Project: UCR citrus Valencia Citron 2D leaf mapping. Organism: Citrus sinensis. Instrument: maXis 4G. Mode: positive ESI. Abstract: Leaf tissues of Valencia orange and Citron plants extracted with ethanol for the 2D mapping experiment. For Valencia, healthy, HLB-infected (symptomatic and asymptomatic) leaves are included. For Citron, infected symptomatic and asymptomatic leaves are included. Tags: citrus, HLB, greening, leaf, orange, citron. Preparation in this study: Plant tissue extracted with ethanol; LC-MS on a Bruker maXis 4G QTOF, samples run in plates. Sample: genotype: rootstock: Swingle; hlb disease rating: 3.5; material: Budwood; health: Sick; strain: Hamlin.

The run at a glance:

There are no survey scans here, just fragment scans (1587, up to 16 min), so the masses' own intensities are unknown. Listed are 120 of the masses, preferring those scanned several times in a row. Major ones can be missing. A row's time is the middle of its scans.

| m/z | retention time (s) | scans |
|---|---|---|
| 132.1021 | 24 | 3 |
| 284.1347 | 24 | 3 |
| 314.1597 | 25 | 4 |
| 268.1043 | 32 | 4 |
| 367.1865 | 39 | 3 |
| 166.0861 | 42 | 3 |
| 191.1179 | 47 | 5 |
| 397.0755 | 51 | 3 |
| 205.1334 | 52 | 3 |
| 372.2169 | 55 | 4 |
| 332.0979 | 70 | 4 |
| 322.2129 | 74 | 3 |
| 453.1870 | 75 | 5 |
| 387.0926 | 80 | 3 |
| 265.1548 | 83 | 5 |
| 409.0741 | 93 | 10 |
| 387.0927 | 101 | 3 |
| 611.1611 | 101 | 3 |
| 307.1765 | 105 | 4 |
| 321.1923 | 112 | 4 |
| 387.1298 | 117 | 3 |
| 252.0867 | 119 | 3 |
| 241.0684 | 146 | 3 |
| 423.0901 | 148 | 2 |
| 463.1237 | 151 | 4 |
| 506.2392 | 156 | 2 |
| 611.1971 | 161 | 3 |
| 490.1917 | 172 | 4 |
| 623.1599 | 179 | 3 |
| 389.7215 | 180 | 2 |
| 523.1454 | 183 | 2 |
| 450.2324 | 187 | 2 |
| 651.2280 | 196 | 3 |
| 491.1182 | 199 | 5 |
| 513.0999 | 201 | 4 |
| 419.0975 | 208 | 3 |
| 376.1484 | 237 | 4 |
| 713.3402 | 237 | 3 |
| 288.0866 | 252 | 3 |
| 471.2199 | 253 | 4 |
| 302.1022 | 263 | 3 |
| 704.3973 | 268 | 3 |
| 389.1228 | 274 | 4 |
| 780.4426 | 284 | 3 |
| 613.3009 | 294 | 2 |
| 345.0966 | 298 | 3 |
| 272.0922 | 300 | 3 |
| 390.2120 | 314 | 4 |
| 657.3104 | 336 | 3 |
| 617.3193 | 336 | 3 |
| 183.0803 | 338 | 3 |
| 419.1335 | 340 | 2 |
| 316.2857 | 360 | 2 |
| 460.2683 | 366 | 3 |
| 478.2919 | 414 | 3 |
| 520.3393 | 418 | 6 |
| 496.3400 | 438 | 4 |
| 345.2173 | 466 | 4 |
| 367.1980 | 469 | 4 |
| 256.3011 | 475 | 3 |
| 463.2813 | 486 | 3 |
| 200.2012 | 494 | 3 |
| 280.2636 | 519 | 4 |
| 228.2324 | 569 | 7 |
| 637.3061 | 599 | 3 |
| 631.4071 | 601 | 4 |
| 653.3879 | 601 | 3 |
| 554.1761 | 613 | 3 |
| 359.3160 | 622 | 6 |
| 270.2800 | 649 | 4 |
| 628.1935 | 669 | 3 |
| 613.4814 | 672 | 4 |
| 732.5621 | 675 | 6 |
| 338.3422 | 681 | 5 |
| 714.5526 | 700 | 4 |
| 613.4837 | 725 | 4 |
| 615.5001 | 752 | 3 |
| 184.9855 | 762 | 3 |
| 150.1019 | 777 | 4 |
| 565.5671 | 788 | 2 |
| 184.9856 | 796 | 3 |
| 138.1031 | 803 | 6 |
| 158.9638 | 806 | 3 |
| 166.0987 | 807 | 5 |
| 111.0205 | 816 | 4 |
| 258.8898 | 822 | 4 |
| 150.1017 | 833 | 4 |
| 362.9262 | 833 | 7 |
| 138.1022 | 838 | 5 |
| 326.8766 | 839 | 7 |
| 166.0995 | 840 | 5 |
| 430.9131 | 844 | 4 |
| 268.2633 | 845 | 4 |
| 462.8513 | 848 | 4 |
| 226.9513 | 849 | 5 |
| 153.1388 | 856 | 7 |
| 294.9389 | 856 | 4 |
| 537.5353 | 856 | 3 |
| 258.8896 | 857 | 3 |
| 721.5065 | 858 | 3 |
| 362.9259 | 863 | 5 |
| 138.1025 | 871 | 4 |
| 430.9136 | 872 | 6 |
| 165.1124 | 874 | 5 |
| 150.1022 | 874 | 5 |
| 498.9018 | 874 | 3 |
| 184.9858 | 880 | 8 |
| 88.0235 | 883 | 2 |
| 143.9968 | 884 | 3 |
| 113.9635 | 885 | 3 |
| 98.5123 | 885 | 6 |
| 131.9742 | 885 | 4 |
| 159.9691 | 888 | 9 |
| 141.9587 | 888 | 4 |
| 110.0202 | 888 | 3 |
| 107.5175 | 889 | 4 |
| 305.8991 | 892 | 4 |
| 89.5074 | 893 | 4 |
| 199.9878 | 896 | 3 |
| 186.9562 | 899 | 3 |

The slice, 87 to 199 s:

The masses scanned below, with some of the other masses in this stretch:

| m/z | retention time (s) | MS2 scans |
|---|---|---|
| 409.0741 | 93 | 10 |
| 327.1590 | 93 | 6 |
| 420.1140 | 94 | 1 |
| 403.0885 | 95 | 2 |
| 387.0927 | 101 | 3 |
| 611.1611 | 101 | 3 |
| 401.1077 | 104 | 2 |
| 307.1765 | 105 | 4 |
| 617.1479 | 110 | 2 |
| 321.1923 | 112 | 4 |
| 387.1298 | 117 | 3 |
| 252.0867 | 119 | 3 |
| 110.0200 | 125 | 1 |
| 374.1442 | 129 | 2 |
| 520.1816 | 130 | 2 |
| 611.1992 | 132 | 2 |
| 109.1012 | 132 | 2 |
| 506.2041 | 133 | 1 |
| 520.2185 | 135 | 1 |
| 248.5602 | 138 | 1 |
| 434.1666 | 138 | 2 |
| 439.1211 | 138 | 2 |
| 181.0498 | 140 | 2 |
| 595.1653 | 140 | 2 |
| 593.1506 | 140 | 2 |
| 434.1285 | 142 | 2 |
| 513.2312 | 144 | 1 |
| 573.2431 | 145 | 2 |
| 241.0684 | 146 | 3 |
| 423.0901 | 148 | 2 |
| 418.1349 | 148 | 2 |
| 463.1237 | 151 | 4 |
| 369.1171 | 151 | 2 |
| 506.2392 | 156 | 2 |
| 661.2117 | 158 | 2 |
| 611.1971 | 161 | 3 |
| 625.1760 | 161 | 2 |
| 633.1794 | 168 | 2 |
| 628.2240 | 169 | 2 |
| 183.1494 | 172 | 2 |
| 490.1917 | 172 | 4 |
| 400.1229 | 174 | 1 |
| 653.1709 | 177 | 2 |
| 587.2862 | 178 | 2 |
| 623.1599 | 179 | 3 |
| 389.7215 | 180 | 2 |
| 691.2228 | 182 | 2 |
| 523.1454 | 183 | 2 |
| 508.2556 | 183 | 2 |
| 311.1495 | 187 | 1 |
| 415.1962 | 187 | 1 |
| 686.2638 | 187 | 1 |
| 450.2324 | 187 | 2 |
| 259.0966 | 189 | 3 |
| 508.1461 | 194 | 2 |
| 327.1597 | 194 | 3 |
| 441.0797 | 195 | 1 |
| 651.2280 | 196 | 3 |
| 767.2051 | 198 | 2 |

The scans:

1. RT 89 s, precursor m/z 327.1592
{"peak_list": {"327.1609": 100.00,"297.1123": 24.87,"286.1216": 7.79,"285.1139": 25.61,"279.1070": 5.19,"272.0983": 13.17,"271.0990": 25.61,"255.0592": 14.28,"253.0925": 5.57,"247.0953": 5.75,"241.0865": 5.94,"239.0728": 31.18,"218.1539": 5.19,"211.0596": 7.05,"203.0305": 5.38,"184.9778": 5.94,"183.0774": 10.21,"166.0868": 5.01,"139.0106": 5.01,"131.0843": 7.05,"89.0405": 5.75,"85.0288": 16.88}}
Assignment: Neutral losses: C3H6 to 285.1139. Small ions: 85.0288 C4H5O2+. No confident formula. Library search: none.

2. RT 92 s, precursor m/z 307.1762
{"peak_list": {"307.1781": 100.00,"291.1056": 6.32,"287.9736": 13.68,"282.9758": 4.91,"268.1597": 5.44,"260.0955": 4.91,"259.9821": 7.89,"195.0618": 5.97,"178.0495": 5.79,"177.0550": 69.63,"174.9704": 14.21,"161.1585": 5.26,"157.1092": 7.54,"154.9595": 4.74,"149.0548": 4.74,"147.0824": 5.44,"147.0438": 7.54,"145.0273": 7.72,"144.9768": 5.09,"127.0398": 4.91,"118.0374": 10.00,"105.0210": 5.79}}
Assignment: [M+H]+ of C15H22N4O3; a weak lead is Feruloyl agmatine, COc1cc(C=CC(=O)NCCCCNC(=N)N)ccc1O or something close to it. Confidence 0.58.
Structure candidates for C15H22N4O3 [M+H]+, most likely first:
Feruloyl agmatine, COc1cc(C=CC(=O)NCCCCNC(=N)N)ccc1O 0.43
not listed 0.57
Peak assignments:
127.0398 = C6H7O3+
145.0273 = C9H5O2+
147.0438 = C9H7O2+
157.1092 = C6H13N4O+
177.0550 = C10H9O3+
178.0495 = C9H8NO3+
307.1781 = precursor

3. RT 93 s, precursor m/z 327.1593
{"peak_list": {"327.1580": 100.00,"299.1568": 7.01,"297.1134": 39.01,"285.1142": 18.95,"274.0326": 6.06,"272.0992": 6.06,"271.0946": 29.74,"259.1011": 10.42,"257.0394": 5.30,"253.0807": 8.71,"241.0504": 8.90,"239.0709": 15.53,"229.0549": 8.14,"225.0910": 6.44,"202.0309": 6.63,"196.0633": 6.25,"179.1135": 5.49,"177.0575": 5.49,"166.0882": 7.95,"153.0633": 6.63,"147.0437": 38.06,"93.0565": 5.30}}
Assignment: Tentative composition C20H23O4+.

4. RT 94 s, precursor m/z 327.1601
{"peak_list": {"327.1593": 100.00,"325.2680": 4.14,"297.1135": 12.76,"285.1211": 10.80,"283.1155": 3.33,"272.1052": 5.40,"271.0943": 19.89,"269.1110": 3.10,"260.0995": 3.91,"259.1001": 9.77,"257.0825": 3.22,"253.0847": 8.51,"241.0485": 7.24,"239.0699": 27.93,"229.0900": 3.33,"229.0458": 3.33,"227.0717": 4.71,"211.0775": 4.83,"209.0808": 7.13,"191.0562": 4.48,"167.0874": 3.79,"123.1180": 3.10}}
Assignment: Tentative composition C20H23O4+. Confidence 0.87.
Structure candidates for C20H22O4 [M+H]+, most likely first:
Dentatin, C=CC(C)(C)c1c2c(c(OC)c3ccc(=O)oc13)C=CC(C)(C)O2 0.10
COc1c(O)ccc(C=Cc2cc(O)cc(O)c2)c1CC=C(C)C 0.05
COc1c(O)cc(C=Cc2cc(O)cc(O)c2)cc1CC=C(C)C 0.03
not listed 0.82
Peak assignments:
123.1180 = C9H15+
209.0808 = C11H13O4+
227.0717 = C14H11O3+
239.0699 = C15H11O3+
241.0485 = C14H9O4+
253.0847 = C16H13O3+
257.0825 = C15H13O4+
271.0943 = C16H15O4+
297.1135 = C18H17O4+
327.1593 = precursor

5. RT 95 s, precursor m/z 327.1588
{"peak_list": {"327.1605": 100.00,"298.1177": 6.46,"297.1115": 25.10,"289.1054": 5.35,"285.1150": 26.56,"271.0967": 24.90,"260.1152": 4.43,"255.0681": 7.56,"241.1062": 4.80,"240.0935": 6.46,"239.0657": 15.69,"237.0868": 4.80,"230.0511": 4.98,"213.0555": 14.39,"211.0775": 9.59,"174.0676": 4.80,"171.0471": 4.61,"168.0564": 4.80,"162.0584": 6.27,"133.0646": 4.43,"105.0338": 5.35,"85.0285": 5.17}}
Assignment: Tentative composition C20H23O4+.

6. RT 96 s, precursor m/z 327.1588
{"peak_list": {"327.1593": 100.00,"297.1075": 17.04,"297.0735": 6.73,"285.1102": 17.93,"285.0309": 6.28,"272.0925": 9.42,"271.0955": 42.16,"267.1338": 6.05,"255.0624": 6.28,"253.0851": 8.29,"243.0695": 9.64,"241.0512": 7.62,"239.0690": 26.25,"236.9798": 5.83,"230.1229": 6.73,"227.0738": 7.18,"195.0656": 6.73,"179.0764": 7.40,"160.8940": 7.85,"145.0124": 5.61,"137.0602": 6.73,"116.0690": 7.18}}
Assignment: Composition C20H23O4+; not identified further.

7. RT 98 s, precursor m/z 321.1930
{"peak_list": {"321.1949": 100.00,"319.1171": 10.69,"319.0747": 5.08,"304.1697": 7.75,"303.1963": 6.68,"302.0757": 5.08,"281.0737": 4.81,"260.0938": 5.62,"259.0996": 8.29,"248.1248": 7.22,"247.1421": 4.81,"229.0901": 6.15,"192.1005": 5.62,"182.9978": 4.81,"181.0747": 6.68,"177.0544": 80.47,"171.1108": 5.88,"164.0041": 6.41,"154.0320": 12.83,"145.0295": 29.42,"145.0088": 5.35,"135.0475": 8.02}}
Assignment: Ion C16H25N4O3+, likely [M+H]+ of C16H24N4O3; structure open. This scan alone may not settle the call. Confidence 0.70.
Structure candidates for C16H24N4O3 [M+H]+, most likely first:
COc1cc(C=CC(=O)NCCCCCNC(=N)N)ccc1O (in silico) 0.12
not listed 0.88
Peak assignments:
145.0295 = C9H5O2+
177.0544 = C10H9O3+
247.1421 = C14H19N2O2+
321.1949 = precursor

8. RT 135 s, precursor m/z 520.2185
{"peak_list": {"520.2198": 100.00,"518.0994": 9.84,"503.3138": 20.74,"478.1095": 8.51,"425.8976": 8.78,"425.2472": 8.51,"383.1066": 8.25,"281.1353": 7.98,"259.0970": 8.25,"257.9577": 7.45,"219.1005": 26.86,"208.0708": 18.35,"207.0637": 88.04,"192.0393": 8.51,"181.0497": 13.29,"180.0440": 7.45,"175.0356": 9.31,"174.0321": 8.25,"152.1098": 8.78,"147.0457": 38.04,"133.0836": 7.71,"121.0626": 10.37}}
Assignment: Composition C26H34NO10+; not identified further. Confidence 0.97. Class: Cinnamic acids and derivatives. This scan alone may not settle the call.
Peak assignments:
181.0497 = C9H9O4+
207.0637 = C11H11O4+
219.1005 = C13H15O3+
259.0970 = C15H15O4+
520.2198 = precursor

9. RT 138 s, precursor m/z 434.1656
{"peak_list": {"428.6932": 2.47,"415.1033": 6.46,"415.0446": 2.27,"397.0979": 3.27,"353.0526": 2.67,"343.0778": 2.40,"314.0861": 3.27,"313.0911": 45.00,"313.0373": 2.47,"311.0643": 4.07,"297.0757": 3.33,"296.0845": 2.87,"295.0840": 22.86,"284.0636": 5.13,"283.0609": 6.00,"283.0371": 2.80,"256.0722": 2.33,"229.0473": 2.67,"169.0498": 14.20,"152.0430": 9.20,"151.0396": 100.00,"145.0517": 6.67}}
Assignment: Ion C18H28NO11+, likely [M+NH4]+ of C18H24O11; structure open. Confidence 0.96. Class: Tannins.
Structure candidates for C18H24O11 [M+NH4]+, most likely first:
COc1cc(C(=O)OCC2OC(OC(C)(C)C(=O)O)C(O)C(O)C2O)ccc1O (in silico) 0.21
not listed 0.79
Peak assignments:
151.0396 = C8H7O3+
169.0498 = C8H9O4+
284.0636 = C8H14NO10+
313.0911 = C14H17O8+

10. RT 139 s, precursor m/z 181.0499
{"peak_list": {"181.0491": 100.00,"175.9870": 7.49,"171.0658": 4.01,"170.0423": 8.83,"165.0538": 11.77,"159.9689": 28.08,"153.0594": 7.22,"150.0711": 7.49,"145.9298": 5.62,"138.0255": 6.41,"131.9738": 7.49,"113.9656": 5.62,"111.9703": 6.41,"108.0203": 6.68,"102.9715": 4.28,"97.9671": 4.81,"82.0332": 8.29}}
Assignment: Tentative composition C9H9O4+. The call may need more than this one scan.

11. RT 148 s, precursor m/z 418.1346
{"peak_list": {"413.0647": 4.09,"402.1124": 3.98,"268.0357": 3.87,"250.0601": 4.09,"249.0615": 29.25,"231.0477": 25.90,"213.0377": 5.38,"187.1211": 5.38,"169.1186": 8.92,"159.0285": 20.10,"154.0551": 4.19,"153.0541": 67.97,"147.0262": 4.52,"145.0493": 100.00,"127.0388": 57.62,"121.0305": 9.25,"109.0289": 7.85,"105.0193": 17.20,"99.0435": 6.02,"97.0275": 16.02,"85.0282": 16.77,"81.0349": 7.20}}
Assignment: Ion C17H24NO11+, likely [M+NH4]+ of C17H20O11; structure open. Confidence 0.97. Class: Organooxygen compounds.
Structure candidates for C17H20O11 [M+NH4]+, most likely first:
COC(=O)c1ccccc1OC1OC(COC(=O)CC(=O)O)C(O)C(O)C1O (in silico) 0.11
not listed 0.89
Peak assignments:
85.0282 = C4H5O2+
97.0275 = C5H5O2+
99.0435 = C5H7O2+
105.0193 = C3H5O4+
109.0289 = C6H5O2+
127.0388 = C6H7O3+
145.0493 = C6H9O4+
153.0541 = C8H9O3+
159.0285 = C6H7O5+
213.0377 = C9H9O6+
231.0477 = C9H11O7+
249.0615 = C9H13O8+

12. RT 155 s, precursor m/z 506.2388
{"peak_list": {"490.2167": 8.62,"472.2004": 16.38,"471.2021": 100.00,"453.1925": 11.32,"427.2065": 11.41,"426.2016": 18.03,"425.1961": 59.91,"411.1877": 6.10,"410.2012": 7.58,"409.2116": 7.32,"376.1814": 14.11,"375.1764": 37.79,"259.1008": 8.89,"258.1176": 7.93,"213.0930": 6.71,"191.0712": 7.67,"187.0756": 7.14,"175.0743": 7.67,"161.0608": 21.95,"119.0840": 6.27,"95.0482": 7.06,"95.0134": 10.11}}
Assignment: Ion C26H36NO9+, likely [M+NH4]+ of C26H32O9; structure open. Confidence 0.95.
Structure candidates for C26H32O9 [M+NH4]+, most likely first:
Limonoate A-ring-lactone, CC1(C)OC2CC(=O)OCC23C1CC(=O)C1(C)C3CCC(C)(C(O)c2ccoc2)C12OC2C(=O)O 0.07
CC1(C)OC(=O)CC(O)C2(C)C1CC(=O)C1(C)C2C(O)CC2(C)C(c3ccoc3)OC(=O)C3OC321 0.04
not listed 0.89
Peak assignments:
95.0134 = C5H3O2+
95.0482 = C6H7O+
119.0840 = C9H11+
161.0608 = C10H9O2+
175.0743 = C11H11O2+
187.0756 = C12H11O2+
191.0712 = C11H11O3+
258.1176 = C8H20NO8+
259.1008 = C8H19O9+
375.1764 = C21H27O6+
425.1961 = C25H29O6+
453.1925 = C26H29O7+
471.2021 = C26H31O8+
472.2004 = C25H30NO8+

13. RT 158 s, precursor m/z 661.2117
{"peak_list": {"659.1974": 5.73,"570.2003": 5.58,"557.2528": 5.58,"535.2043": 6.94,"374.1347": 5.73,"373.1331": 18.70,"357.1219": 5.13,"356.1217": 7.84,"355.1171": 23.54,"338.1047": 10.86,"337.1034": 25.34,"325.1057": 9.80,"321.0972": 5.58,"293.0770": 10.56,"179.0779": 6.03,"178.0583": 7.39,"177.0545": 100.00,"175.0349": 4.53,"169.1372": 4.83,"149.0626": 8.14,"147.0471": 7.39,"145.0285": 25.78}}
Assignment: Composition C32H37O15+; not identified further. Confidence 0.98.
Peak assignments:
145.0285 = C9H5O2+
177.0545 = C10H9O3+
321.0972 = C16H17O7+
325.1057 = C19H17O5+
355.1171 = C20H19O6+
373.1331 = C13H25O12+

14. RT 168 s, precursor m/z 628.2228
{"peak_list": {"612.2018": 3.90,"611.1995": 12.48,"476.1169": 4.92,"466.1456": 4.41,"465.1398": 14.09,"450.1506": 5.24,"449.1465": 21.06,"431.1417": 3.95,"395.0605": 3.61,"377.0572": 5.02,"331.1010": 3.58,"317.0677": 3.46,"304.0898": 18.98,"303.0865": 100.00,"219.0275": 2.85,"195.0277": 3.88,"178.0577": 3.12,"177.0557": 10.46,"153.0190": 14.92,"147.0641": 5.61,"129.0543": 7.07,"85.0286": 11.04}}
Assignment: Composition C28H38NO15+; not identified further. Confidence 1.00.
Peak assignments:
85.0286 = C4H5O2+
129.0543 = C6H9O3+
147.0641 = C6H11O4+
153.0190 = C7H5O4+
177.0557 = C10H9O3+
303.0865 = C16H15O6+
377.0572 = C10H17O15+
465.1398 = C22H25O11+
611.1995 = C28H35O15+

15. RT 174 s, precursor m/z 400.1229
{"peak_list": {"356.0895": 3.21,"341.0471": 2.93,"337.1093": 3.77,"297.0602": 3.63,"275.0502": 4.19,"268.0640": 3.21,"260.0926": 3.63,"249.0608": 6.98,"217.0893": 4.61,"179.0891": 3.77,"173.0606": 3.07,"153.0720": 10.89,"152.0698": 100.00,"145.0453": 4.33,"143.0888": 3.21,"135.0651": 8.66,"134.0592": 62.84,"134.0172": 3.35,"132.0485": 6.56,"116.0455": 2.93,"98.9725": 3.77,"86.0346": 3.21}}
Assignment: Ion C17H22NO10+, likely [M+H]+ of C17H21NO10; structure open. Confidence 0.93.
Structure candidates for C17H21NO10 [M+H]+, most likely first:
CNc1ccccc1C(=O)OC1OC(COC(=O)CC(=O)O)C(O)C(O)C1O (in silico) 0.14
not listed 0.86
Peak assignments:
134.0592 = C8H8NO+
152.0698 = C8H10NO2+
249.0608 = C9H13O8+

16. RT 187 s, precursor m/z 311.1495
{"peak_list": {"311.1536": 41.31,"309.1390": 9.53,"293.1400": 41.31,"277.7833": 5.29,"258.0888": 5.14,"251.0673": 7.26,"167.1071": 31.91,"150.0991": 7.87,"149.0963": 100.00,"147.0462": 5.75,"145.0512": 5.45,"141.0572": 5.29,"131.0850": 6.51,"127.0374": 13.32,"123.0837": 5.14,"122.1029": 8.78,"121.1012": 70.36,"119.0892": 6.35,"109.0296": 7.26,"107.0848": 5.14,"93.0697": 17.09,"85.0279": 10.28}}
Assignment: Composition C16H23O6+; not identified further. May be an in-source fragment. Confidence 1.00.
Peak assignments:
85.0279 = C4H5O2+
93.0697 = C7H9+
107.0848 = C8H11+
109.0296 = C6H5O2+
121.1012 = C9H13+
127.0374 = C6H7O3+
131.0850 = C10H11+
149.0963 = C10H13O+
167.1071 = C10H15O2+
293.1400 = C16H21O5+

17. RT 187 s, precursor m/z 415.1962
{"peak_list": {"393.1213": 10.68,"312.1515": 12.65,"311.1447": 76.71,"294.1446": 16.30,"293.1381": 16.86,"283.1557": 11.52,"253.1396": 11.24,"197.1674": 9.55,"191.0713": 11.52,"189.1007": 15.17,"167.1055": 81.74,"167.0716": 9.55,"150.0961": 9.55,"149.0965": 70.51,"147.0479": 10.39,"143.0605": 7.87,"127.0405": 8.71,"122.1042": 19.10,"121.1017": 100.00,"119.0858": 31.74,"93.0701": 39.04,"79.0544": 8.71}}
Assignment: Composition C20H31O9+; not identified further. Confidence 0.99.
Peak assignments:
79.0544 = C6H7+
93.0701 = C7H9+
119.0858 = C9H11+
121.1017 = C9H13+
149.0965 = C10H13O+
167.0716 = C9H11O3+
167.1055 = C10H15O2+
191.0713 = C11H11O3+
283.1557 = C15H23O5+
293.1381 = C16H21O5+

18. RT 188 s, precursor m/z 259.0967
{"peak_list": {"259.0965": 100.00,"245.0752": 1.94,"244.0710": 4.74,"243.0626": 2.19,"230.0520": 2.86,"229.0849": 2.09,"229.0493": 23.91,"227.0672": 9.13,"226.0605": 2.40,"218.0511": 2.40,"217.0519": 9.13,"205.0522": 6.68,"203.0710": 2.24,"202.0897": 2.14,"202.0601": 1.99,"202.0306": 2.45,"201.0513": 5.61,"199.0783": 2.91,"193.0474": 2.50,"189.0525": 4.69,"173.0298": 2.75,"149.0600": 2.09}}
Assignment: Composition C15H15O4+; not identified further. This scan alone may not settle the call.

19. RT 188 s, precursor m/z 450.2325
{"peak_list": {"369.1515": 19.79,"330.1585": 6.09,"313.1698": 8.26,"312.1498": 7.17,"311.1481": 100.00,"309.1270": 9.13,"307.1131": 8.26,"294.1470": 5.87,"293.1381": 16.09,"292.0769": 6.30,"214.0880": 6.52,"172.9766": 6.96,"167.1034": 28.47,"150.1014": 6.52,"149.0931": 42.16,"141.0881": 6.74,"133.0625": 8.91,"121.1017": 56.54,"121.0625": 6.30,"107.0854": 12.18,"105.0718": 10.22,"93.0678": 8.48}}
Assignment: Composition C20H36NO10+; not identified further. This scan alone may not settle the call. Much of the strong signal is not assigned to this ion.

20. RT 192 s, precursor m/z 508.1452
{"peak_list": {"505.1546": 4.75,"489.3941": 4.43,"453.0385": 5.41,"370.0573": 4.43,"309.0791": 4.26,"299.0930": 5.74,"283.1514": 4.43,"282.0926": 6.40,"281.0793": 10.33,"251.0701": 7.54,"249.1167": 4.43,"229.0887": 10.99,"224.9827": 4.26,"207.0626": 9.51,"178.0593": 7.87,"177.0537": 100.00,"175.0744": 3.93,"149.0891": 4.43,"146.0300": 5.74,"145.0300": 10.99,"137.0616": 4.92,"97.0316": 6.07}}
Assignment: Tentative composition C23H26NO12+. Confidence 0.77.
Peak assignments:
177.0537 = C10H9O3+
251.0701 = C16H11O3+
281.0793 = C17H13O4+
282.0926 = C20H12NO+
299.0930 = C17H15O5+
309.0791 = C11H17O10+

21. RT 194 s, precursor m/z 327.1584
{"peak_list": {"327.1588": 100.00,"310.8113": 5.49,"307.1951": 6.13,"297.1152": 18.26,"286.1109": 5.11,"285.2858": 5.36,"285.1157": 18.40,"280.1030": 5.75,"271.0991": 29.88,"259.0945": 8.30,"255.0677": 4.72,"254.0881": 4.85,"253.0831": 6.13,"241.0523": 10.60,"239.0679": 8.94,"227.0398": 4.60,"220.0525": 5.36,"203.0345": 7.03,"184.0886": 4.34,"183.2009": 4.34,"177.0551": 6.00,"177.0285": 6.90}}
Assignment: Tentative composition C20H23O4+.

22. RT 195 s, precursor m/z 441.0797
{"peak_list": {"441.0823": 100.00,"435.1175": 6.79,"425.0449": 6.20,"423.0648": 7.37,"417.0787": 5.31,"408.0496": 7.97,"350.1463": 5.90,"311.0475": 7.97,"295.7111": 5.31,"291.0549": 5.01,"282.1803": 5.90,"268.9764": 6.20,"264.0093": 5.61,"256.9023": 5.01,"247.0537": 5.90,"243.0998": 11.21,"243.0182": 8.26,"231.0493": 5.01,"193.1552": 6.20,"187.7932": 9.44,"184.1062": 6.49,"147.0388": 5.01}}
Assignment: Composition C20H18NaO10+; not identified further. This ion alone may not settle the call.

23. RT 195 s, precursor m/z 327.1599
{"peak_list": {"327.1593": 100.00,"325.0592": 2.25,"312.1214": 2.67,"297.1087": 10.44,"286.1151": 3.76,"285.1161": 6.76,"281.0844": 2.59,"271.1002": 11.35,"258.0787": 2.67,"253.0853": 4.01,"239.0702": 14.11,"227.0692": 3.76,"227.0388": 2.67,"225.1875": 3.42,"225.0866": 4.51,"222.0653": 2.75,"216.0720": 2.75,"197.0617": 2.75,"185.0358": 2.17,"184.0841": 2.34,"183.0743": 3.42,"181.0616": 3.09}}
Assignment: Tentative composition C20H23O4+.

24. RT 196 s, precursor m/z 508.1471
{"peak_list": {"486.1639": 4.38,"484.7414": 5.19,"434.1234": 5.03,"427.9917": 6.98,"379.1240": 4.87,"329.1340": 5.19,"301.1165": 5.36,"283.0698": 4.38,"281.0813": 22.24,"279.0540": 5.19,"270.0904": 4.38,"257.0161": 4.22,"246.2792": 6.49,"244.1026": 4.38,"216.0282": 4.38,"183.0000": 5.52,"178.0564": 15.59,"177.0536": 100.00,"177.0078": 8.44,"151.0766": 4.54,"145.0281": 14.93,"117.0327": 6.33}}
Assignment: Tentative composition C23H26NO12+. This scan alone may not settle the call. Confidence 0.76.
Peak assignments:
117.0327 = C8H5O+
145.0281 = C9H5O2+
151.0766 = C9H11O2+
177.0536 = C10H9O3+
216.0282 = C11H6NO4+
244.1026 = C7H18NO8+
270.0904 = C19H12NO+
281.0813 = C17H13O4+

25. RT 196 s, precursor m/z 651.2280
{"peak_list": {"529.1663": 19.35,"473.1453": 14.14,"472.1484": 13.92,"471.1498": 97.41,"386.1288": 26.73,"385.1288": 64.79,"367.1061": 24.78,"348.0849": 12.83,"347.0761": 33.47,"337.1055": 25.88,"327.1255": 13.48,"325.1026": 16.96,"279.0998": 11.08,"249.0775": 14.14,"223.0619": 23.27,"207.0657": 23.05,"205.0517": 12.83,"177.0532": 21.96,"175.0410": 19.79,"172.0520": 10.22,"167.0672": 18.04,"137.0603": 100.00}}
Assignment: Tentative composition C31H39O15+. Confidence 0.60.
Structure candidates for C31H38O15 [M+H]+, most likely first:
COc1cc(C2Oc3c(OC)cc(C=CC(=O)OCC4OC(OC(C)(C)C(=O)O)C(O)C(O)C4O)cc3C2CO)cc(OC)c1O (in silico) 0.10
not listed 0.90
Peak assignments:
137.0603 = C8H9O2+
177.0532 = C10H9O3+
207.0657 = C11H11O4+
223.0619 = C11H11O5+
249.0775 = C13H13O5+
279.0998 = C18H15O3+
327.1255 = C12H23O10+
337.1055 = C20H17O5+
347.0761 = C17H15O8+
367.1061 = C10H23O14+
385.1288 = C21H21O7+
471.1498 = C21H27O12+
529.1663 = C27H29O11+

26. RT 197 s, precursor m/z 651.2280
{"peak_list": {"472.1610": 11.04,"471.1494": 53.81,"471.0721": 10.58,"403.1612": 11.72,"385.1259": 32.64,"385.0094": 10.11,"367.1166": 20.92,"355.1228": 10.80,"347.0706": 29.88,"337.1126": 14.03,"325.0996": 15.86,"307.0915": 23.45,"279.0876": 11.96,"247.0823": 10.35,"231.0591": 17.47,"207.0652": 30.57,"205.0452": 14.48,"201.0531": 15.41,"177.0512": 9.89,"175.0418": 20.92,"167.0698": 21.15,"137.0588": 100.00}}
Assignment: Tentative composition C31H39O15+. Confidence 0.60.
Structure candidates for C31H38O15 [M+H]+, most likely first:
COc1cc(C2Oc3c(OC)cc(C=CC(=O)OCC4OC(OC(C)(C)C(=O)O)C(O)C(O)C4O)cc3C2CO)cc(OC)c1O (in silico) 0.10
not listed 0.90
Peak assignments:
137.0588 = C8H9O2+
167.0698 = C9H11O3+
201.0531 = C12H9O3+
207.0652 = C11H11O4+
247.0823 = C10H15O7+
279.0876 = C14H15O6+
337.1126 = C13H21O10+
355.1228 = C13H23O11+
367.1166 = C21H19O6+
385.1259 = C21H21O7+
403.1612 = C18H27O10+
471.0721 = C19H19O14+
471.1494 = C21H27O12+

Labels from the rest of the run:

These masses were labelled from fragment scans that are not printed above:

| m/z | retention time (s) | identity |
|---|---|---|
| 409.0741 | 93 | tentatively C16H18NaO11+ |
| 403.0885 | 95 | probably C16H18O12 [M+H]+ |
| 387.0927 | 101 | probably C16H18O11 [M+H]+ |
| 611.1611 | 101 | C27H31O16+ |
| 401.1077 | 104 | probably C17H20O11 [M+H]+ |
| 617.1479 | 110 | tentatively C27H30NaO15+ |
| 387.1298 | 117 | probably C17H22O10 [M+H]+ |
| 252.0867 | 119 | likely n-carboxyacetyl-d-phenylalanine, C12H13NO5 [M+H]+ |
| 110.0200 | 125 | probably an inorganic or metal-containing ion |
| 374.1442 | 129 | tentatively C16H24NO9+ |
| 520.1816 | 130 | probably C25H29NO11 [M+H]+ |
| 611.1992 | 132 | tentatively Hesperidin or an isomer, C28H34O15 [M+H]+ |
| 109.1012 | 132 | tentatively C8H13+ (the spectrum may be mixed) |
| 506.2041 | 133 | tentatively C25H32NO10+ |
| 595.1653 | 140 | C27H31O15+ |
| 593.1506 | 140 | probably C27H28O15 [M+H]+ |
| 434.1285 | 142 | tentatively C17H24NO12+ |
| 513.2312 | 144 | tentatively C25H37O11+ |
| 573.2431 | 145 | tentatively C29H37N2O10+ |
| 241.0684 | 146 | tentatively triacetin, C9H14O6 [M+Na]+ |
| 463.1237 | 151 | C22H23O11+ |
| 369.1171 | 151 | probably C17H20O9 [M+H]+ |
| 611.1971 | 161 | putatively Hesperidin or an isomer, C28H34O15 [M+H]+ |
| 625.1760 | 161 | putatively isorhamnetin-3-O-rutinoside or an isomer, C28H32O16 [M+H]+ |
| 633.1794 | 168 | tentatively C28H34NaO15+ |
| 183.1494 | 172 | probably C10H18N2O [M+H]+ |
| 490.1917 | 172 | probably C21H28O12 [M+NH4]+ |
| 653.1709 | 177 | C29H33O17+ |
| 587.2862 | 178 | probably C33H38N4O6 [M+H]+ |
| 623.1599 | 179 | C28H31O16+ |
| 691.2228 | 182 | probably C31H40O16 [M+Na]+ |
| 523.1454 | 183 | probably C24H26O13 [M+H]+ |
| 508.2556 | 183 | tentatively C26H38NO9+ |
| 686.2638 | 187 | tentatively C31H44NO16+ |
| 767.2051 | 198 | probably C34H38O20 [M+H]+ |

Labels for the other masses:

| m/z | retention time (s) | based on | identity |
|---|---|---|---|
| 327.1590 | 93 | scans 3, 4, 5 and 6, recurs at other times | tentatively C20H23O4+ (perhaps background, or a peak's tail) |
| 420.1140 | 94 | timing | probably [M+NH4]+ of the molecule that gives 403.0885 (C16H18O12) |
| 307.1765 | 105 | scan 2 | tentatively Feruloyl agmatine or an isomer, C15H22N4O3 [M+H]+ |
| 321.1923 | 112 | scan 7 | probably C16H24N4O3 [M+H]+ |
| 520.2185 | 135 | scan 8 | probably C26H34NO10+ |
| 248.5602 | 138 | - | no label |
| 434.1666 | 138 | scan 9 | probably C18H24O11 [M+NH4]+ |
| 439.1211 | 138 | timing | probably [M+Na]+ of the molecule that gives 434.1666 (C18H24O11) |
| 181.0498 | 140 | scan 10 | tentatively C9H9O4+ |
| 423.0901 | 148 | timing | probably [M+Na]+ of the molecule that gives 418.1349 (C17H20O11) |
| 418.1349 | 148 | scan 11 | probably C17H20O11 [M+NH4]+ |
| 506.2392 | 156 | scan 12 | probably C26H32O9 [M+NH4]+ |
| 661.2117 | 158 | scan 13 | C32H37O15+ |
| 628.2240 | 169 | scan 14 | C28H38NO15+ |
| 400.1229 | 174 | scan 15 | probably C17H21NO10 [M+H]+ |
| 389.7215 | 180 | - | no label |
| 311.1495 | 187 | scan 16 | C16H23O6+ |
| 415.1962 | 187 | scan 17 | C20H31O9+ |
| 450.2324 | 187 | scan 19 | probably C20H36NO10+ (the spectrum may be mixed) |
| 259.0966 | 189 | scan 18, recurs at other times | probably C15H15O4+ (perhaps background, or a peak's tail) |
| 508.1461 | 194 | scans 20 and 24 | tentatively C23H26NO12+ |
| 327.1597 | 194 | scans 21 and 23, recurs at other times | tentatively C20H23O4+ (perhaps background, or a peak's tail) |
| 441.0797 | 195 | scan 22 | probably C20H18NaO10+ |
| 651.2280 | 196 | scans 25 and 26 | tentatively C31H39O15+ |

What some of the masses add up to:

- At 95 s, 2 masses probably come from one molecule, C16H18O12: 403.0885 [M+H]+ and 420.1140 [M+NH4]+.
- At 138 s, 2 masses probably come from one molecule, C18H24O11: 434.1666 [M+NH4]+ and 439.1211 [M+Na]+.
- At 148 s, 2 masses probably come from one molecule, C17H20O11: 418.1349 [M+NH4]+ and 423.0901 [M+Na]+.